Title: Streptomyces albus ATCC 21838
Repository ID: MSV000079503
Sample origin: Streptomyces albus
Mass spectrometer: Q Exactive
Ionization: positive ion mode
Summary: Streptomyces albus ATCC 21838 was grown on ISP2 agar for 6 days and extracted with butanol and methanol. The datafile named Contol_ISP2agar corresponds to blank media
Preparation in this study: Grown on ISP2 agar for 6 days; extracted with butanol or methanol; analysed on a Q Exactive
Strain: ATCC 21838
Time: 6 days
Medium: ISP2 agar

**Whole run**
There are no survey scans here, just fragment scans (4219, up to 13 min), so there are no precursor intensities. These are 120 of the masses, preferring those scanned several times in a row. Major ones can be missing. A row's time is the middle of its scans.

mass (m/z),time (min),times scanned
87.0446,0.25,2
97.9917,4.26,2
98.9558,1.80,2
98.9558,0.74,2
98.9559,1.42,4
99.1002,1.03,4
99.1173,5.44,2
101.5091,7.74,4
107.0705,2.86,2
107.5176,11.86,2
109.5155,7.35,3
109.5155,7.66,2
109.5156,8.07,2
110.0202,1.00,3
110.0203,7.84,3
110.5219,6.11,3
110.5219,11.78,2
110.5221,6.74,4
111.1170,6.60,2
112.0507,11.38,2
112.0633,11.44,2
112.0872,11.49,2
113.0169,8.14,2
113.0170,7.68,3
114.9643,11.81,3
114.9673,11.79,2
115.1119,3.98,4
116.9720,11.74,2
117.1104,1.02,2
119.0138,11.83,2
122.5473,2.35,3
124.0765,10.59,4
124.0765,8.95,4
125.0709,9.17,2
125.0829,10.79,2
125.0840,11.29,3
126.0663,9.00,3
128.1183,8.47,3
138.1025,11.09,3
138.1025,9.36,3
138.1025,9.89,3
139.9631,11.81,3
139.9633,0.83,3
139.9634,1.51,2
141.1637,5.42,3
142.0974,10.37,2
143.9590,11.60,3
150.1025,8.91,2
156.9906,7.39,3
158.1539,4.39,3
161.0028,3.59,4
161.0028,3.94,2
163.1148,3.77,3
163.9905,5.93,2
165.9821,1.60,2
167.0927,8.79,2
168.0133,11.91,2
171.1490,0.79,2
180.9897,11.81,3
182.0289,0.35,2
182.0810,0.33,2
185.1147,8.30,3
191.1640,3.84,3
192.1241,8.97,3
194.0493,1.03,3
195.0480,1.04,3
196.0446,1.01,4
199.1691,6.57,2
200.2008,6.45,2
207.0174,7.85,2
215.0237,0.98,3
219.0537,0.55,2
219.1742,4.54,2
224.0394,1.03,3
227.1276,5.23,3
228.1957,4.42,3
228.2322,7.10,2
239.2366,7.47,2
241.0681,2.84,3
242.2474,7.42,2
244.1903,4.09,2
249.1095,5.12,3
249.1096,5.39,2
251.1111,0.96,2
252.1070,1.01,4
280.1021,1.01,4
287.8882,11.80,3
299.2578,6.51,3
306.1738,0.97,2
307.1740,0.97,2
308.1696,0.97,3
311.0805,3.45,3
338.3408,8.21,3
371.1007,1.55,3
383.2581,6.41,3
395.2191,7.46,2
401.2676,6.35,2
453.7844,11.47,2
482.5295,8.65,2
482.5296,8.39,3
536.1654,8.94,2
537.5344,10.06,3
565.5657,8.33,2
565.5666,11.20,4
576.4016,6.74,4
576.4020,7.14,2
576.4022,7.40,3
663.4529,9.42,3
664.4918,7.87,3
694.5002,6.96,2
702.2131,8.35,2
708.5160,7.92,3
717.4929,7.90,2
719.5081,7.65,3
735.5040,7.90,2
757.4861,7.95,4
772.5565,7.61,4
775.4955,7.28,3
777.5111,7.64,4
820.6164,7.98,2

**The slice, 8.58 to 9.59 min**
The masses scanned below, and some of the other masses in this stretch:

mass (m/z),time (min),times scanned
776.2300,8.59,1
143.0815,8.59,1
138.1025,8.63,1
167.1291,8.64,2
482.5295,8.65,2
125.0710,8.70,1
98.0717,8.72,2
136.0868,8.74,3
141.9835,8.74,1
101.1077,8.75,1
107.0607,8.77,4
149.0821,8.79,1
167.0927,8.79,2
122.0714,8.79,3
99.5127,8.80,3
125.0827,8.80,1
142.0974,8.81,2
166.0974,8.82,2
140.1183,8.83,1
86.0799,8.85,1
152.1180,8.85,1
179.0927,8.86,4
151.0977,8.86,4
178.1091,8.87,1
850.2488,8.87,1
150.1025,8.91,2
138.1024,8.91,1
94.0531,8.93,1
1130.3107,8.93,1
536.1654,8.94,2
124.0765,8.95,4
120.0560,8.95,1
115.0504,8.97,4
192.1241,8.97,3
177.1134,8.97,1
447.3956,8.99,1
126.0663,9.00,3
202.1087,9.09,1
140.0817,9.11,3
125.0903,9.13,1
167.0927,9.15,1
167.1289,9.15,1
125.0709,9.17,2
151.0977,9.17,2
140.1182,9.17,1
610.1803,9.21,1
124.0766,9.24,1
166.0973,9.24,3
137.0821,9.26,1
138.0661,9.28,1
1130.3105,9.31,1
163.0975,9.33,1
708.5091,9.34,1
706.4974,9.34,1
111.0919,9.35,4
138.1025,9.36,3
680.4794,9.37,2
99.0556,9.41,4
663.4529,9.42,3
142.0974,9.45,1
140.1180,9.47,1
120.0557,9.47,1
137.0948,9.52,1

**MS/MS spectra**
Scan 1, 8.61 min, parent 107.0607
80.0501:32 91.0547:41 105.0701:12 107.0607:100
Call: Best ion formula, uncertain: C6H7N2+. Possibly formed in the source.

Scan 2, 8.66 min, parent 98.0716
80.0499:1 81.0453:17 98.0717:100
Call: Best ion formula, uncertain: C4H8N3+. Confidence 0.77.
Peaks: m/z 81.0453 C4H5N2+; m/z 98.0717 C4H8N3+ (precursor)

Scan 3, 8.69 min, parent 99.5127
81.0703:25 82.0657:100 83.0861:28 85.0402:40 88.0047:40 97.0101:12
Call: No confident match or formula.

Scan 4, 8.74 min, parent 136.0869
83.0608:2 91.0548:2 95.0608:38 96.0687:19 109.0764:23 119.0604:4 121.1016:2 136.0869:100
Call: Composition C7H10N3+; not identified further. Confidence 1.00.
Peaks: m/z 83.0608 C4H7N2+; m/z 95.0608 C5H7N2+; m/z 109.0764 C6H9N2+; m/z 119.0604 C7H7N2+; m/z 136.0869 C7H10N3+ (precursor)

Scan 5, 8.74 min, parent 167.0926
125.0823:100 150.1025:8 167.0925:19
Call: Likely formula C7H10N4O ([M+H]+, ion C7H11N4O+). Confidence 0.94.
Peaks: m/z 125.0823 C5H9N4+; m/z 167.0925 C7H11N4O+ (precursor)
Candidates for C7H10N4O [M+H]+, with the chance of each: CC(=O)Nc1nc(C)nc(C)n1 (in silico), p=6%; CC(=O)Nc1nnc(C)c(C)n1 (in silico), p=5%; N-[6-(methylamino)pyrimidin-4-yl]acetamide, CNc1cc(NC(C)=O)ncn1, p=4%; something else, p=85%

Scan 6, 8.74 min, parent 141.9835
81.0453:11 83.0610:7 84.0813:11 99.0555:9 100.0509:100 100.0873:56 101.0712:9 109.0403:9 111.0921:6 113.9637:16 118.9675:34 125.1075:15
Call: Unknown.

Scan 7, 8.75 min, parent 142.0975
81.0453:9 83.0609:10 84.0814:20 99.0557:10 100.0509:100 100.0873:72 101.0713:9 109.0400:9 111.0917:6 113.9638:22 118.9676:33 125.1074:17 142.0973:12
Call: Likely formula C6H11N3O ([M+H]+, ion C6H12N3O+). Confidence 0.85.
Peaks: m/z 81.0453 C4H5N2+; m/z 83.0609 C4H7N2+; m/z 84.0814 C5H10N+; m/z 99.0557 C4H7N2O+; m/z 100.0509 C3H6N3O+; m/z 100.0873 C4H10N3+; m/z 101.0713 C4H9N2O+; m/z 142.0973 C6H12N3O+ (precursor)

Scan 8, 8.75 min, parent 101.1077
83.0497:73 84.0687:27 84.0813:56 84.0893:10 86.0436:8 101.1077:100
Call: Losses from the precursor: NH3 to 84.0813. Fragments with one fitting formula: 84.0813 C5H10N+. Often a marker: 84.0813 (lysine or pipecolate immonium); isomers are possible.

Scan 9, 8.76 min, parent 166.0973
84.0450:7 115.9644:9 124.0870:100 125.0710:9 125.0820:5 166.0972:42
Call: Likely formula C8H11N3O ([M+H]+, ion C8H12N3O+). Confidence 0.87.
Peaks: m/z 84.0450 C4H6NO+; m/z 124.0870 C6H10N3+; m/z 125.0710 C6H9N2O+; m/z 166.0972 C8H12N3O+ (precursor)
Candidates for C8H11N3O [M+H]+, with the chance of each: N-(2,5-dimethylpyrimidin-4-yl)acetamide, CC(=O)Nc1nc(C)ncc1C (in silico), p=9%; CC(=O)Nc1cnc(C)nc1C (in silico), p=4%; CC(=O)Nc1nc(C)cnc1C (in silico), p=4%; something else, p=83%

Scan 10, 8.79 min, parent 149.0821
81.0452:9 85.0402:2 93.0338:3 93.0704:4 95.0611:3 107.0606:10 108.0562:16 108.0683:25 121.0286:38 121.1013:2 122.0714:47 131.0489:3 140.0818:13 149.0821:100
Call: Composition C7H9N4+; not identified further. Confidence 1.00.
Peaks: m/z 81.0452 C4H5N2+; m/z 95.0611 C5H7N2+; m/z 107.0606 C6H7N2+; m/z 108.0562 C5H6N3+; m/z 108.0683 C6H8N2+•; m/z 122.0714 C6H8N3+; m/z 149.0821 C7H9N4+ (precursor)

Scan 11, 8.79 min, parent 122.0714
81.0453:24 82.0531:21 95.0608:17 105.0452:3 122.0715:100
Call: Composition C6H8N3+; not identified further. Confidence 1.00.
Peaks: m/z 81.0453 C4H5N2+; m/z 95.0608 C5H7N2+; m/z 105.0452 C6H5N2+; m/z 122.0715 C6H8N3+ (precursor)

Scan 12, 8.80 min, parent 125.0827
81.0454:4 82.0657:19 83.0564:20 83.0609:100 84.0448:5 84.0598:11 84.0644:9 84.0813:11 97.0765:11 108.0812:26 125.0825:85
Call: Formula candidates: C5H9N4+ 0.08. Fragments with one fitting formula: 108.0812 C7H10N+, 97.0765 C5H9N2+, 84.0813 C5H10N+, 83.0609 C4H7N2+, 82.0657 C5H8N+.

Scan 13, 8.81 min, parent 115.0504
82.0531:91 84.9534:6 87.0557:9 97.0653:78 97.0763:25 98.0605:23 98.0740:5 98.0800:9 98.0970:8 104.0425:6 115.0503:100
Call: Likely formula C4H6N2O2 ([M+H]+, ion C4H7N2O2+).

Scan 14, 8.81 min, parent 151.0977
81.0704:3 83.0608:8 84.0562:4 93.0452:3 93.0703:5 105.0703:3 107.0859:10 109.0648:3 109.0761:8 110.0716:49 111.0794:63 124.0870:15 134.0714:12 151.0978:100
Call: Composition C7H11N4+; not identified further. Confidence 1.00.
Peaks: m/z 83.0608 C4H7N2+; m/z 84.0562 C3H6N3+; m/z 93.0452 C5H5N2+; m/z 109.0761 C6H9N2+; m/z 110.0716 C5H8N3+; m/z 124.0870 C6H10N3+; m/z 134.0714 C7H8N3+; m/z 151.0978 C7H11N4+ (precursor)

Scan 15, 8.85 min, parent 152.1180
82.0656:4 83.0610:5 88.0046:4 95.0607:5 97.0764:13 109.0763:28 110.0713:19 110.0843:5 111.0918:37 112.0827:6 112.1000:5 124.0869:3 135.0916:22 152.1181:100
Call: Best ion formula, uncertain: C8H14N3+. This ion alone may not settle the call. Confidence 0.64.
Peaks: m/z 82.0656 C5H8N+; m/z 83.0610 C4H7N2+; m/z 95.0607 C5H7N2+; m/z 97.0764 C5H9N2+; m/z 109.0763 C6H9N2+; m/z 110.0713 C5H8N3+; m/z 111.0918 C6H11N2+; m/z 124.0869 C6H10N3+; m/z 135.0916 C8H11N2+; m/z 152.1181 C8H14N3+ (precursor)

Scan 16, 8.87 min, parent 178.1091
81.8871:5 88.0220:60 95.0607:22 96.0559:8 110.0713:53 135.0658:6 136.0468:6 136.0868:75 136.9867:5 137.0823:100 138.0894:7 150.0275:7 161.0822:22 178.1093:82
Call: Composition C8H12N5+; not identified further. Confidence 0.92.
Peaks: m/z 95.0607 C5H7N2+; m/z 96.0559 C4H6N3+; m/z 110.0713 C5H8N3+; m/z 136.0868 C7H10N3+; m/z 137.0823 C6H9N4+; m/z 161.0822 C8H9N4+; m/z 178.1093 C8H12N5+ (precursor)

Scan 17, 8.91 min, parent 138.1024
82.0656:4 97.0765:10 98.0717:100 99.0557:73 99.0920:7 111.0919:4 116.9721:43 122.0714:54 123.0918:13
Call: Composition C7H12N3+; not identified further. Confidence 0.98.
Peaks: m/z 82.0656 C5H8N+; m/z 97.0765 C5H9N2+; m/z 98.0717 C4H8N3+; m/z 99.0920 C5H11N2+; m/z 111.0919 C6H11N2+; m/z 122.0714 C6H8N3+

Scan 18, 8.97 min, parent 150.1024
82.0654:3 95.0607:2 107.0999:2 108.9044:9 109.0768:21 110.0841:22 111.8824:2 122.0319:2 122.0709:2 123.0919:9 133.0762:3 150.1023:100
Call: Composition C8H12N3+; not identified further. Confidence 1.00.
Peaks: m/z 82.0654 C5H8N+; m/z 95.0607 C5H7N2+; m/z 109.0768 C6H9N2+; m/z 122.0709 C6H8N3+; m/z 123.0919 C7H11N2+; m/z 133.0762 C8H9N2+; m/z 150.1023 C8H12N3+ (precursor)

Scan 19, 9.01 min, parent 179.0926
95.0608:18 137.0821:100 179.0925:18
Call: Composition C8H11N4O+; not identified further. Confidence 1.00.
Peaks: m/z 95.0608 C5H7N2+; m/z 137.0821 C6H9N4+; m/z 179.0925 C8H11N4O+ (precursor)

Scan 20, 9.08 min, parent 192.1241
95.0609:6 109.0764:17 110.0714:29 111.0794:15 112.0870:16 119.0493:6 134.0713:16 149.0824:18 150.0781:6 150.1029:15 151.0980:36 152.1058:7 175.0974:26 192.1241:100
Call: Composition C9H14N5+; not identified further. Confidence 1.00.
Peaks: m/z 95.0609 C5H7N2+; m/z 109.0764 C6H9N2+; m/z 110.0714 C5H8N3+; m/z 112.0870 C5H10N3+; m/z 134.0713 C7H8N3+; m/z 149.0824 C7H9N4+; m/z 150.0781 C6H8N5+; m/z 150.1029 C8H12N3+; m/z 151.0980 C7H11N4+; m/z 152.1058 C7H12N4+•; m/z 175.0974 C9H11N4+; m/z 192.1241 C9H14N5+ (precursor)

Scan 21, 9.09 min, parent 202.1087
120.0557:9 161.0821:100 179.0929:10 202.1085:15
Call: Composition C10H12N5+; not identified further. Confidence 1.00.
Peaks: m/z 120.0557 C6H6N3+; m/z 161.0821 C8H9N4+; m/z 202.1085 C10H12N5+ (precursor)

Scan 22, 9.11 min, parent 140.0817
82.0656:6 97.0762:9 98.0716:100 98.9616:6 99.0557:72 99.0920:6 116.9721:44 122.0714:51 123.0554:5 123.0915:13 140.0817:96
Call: Composition C6H10N3O+; not identified further. Confidence 1.00.
Peaks: m/z 82.0656 C5H8N+; m/z 97.0762 C5H9N2+; m/z 98.0716 C4H8N3+; m/z 99.0557 C4H7N2O+; m/z 122.0714 C6H8N3+; m/z 123.0554 C6H7N2O+; m/z 140.0817 C6H10N3O+ (precursor)

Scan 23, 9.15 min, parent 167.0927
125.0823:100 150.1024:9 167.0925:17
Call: Likely formula C7H10N4O ([M+H]+, ion C7H11N4O+). Confidence 0.94.
Peaks: m/z 125.0823 C5H9N4+; m/z 167.0925 C7H11N4O+ (precursor)
Candidates for C7H10N4O [M+H]+, with the chance of each: CC(=O)Nc1nc(C)nc(C)n1 (in silico), p=6%; CC(=O)Nc1nnc(C)c(C)n1 (in silico), p=5%; N-[6-(methylamino)pyrimidin-4-yl]acetamide, CNc1cc(NC(C)=O)ncn1, p=4%; something else, p=85%

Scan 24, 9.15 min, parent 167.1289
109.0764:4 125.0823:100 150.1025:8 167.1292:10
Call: Likely formula C8H14N4 ([M+H]+, ion C8H15N4+). Confidence 0.87.
Peaks: m/z 109.0764 C6H9N2+; m/z 125.0823 C5H9N4+; m/z 150.1025 C8H12N3+; m/z 167.1292 C8H15N4+ (precursor)

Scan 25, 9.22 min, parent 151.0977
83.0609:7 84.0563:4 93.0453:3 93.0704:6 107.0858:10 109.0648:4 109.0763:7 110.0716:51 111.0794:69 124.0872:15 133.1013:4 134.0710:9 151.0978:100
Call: Composition C7H11N4+; not identified further. Confidence 1.00.
Peaks: m/z 83.0609 C4H7N2+; m/z 84.0563 C3H6N3+; m/z 93.0453 C5H5N2+; m/z 109.0763 C6H9N2+; m/z 110.0716 C5H8N3+; m/z 124.0872 C6H10N3+; m/z 134.0710 C7H8N3+; m/z 151.0978 C7H11N4+ (precursor)

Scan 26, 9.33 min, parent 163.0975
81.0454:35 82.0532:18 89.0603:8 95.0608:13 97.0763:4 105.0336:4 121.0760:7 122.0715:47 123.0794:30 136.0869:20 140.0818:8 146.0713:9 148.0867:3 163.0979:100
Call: Composition C8H11N4+; not identified further. Confidence 1.00.
Peaks: m/z 81.0454 C4H5N2+; m/z 95.0608 C5H7N2+; m/z 97.0763 C5H9N2+; m/z 121.0760 C7H9N2+; m/z 122.0715 C6H8N3+; m/z 123.0794 C6H9N3+•; m/z 136.0869 C7H10N3+; m/z 146.0713 C8H8N3+; m/z 163.0979 C8H11N4+ (precursor)

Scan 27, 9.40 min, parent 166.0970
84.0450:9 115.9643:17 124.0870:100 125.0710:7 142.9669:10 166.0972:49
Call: Likely formula C8H11N3O ([M+H]+, ion C8H12N3O+). Confidence 0.87.
Peaks: m/z 84.0450 C4H6NO+; m/z 124.0870 C6H10N3+; m/z 125.0710 C6H9N2O+; m/z 166.0972 C8H12N3O+ (precursor)
Candidates for C8H11N3O [M+H]+, with the chance of each: N-(2,5-dimethylpyrimidin-4-yl)acetamide, CC(=O)Nc1nc(C)ncc1C (in silico), p=8%; N-(4,6-dimethylpyrimidin-2-yl)acetamide, CC(=O)Nc1nc(C)cc(C)n1, p=4%; something else, p=88%

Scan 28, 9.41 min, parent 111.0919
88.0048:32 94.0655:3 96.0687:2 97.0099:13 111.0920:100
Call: Best ion formula, uncertain: C6H11N2+. This scan alone may not settle the call.

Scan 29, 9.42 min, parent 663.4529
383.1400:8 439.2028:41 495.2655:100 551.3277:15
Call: C42H63O4P, seen as [M+H]+. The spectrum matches Tris(2,4-di-tert-butylphenyl)phosphate, CC(C)(C)c1ccc(OP(=O)(Oc2ccc(C(C)(C)C)cc2C(C)(C)C)Oc2ccc(C(C)(C)C)cc2C(C)(C)C)c(C(C)(C)C)c1 (MSI level 2).
Peaks: m/z 383.1400 C22H24O4P+; m/z 439.2028 C26H32O4P+; m/z 495.2655 C30H40O4P+; m/z 551.3277 C34H48O4P+

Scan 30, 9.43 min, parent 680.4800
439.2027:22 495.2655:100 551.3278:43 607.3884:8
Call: Comes out with scan 29, and the two masses fit one molecule, C42H63O4P, as [M+H]+ there and [M+NH4]+ here. That would make the ion C42H67NO4P+.
Peaks: m/z 439.2027 C26H32O4P+; m/z 495.2655 C30H40O4P+; m/z 551.3278 C34H48O4P+

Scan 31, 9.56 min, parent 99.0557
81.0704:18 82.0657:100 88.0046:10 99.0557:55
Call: Composition C4H7N2O+; not identified further. Possibly formed in the source. Some main peaks are unassigned, so the spectrum may be mixed.

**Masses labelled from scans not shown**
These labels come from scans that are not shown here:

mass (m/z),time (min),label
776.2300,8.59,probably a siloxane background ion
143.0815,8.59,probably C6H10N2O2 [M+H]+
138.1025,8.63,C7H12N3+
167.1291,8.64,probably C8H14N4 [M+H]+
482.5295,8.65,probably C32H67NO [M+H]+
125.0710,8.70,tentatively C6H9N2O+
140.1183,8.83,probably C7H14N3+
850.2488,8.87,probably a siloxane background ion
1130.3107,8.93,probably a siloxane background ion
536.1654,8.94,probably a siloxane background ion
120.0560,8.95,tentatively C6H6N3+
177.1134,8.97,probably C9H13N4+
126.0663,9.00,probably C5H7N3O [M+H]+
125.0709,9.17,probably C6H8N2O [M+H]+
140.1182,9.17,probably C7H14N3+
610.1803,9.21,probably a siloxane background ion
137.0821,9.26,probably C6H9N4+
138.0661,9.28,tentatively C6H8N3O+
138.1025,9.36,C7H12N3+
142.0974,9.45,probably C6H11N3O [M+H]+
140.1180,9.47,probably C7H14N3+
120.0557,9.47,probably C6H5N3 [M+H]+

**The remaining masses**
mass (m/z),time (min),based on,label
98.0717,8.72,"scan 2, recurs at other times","tentatively C4H8N3+ (perhaps background, or a peak's tail)"
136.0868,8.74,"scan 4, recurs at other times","C7H10N3+ (perhaps background, or a peak's tail)"
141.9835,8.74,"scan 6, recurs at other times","unassigned (perhaps background, or a peak's tail)"
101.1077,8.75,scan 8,unassigned
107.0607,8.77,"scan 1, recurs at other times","tentatively C6H7N2+ (perhaps background, or a peak's tail)"
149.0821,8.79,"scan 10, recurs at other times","C7H9N4+ (perhaps background, or a peak's tail)"
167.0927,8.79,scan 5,probably C7H10N4O [M+H]+
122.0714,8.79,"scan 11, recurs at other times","C6H8N3+ (perhaps background, or a peak's tail)"
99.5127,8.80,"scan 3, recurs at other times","unassigned (perhaps background, or a peak's tail)"
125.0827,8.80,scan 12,unassigned
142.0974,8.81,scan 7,probably C6H11N3O [M+H]+
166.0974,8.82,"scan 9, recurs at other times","probably C8H11N3O [M+H]+ (perhaps background, or a peak's tail)"
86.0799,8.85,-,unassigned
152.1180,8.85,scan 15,tentatively C8H14N3+
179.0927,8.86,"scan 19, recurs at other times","C8H11N4O+ (perhaps background, or a peak's tail)"
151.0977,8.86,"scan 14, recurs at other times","C7H11N4+ (perhaps background, or a peak's tail)"
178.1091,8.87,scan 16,C8H12N5+
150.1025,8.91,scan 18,C8H12N3+
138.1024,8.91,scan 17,C7H12N3+
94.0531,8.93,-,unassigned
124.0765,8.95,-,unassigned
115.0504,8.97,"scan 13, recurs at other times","probably C4H6N2O2 [M+H]+ (perhaps background, or a peak's tail)"
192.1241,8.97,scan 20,C9H14N5+
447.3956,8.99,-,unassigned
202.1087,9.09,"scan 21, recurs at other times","C10H12N5+ (perhaps background, or a peak's tail)"
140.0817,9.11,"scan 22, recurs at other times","C6H10N3O+ (perhaps background, or a peak's tail)"
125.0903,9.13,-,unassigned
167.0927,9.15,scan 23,probably C7H10N4O [M+H]+
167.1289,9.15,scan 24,probably C8H14N4 [M+H]+
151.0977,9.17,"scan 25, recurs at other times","C7H11N4+ (perhaps background, or a peak's tail)"
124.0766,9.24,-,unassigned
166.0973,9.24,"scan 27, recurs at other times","probably C8H11N3O [M+H]+ (perhaps background, or a peak's tail)"
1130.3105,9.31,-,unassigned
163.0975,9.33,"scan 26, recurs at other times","C8H11N4+ (perhaps background, or a peak's tail)"
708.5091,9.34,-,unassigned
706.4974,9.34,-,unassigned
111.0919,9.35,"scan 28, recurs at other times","tentatively C6H11N2+ (perhaps background, or a peak's tail)"
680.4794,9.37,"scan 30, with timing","probably [M+NH4]+ of the molecule that gives 663.4529 (putatively Tris(2,4-di-tert-butylphenyl)phosphate), usually a lab contaminant"
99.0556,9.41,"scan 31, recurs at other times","probably C4H7N2O+ (the spectrum may be mixed) (perhaps background, or a peak's tail)"
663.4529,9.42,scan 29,"putatively Tris(2,4-di-tert-butylphenyl)phosphate, C42H63O4P [M+H]+, usually a lab contaminant"
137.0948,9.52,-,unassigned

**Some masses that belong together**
- At 9.42 min, 2 masses probably come from one molecule, putatively Tris(2,4-di-tert-butylphenyl)phosphate (C42H63O4P), usually a lab contaminant: 663.4529 [M+H]+ and 680.4794 [M+NH4]+.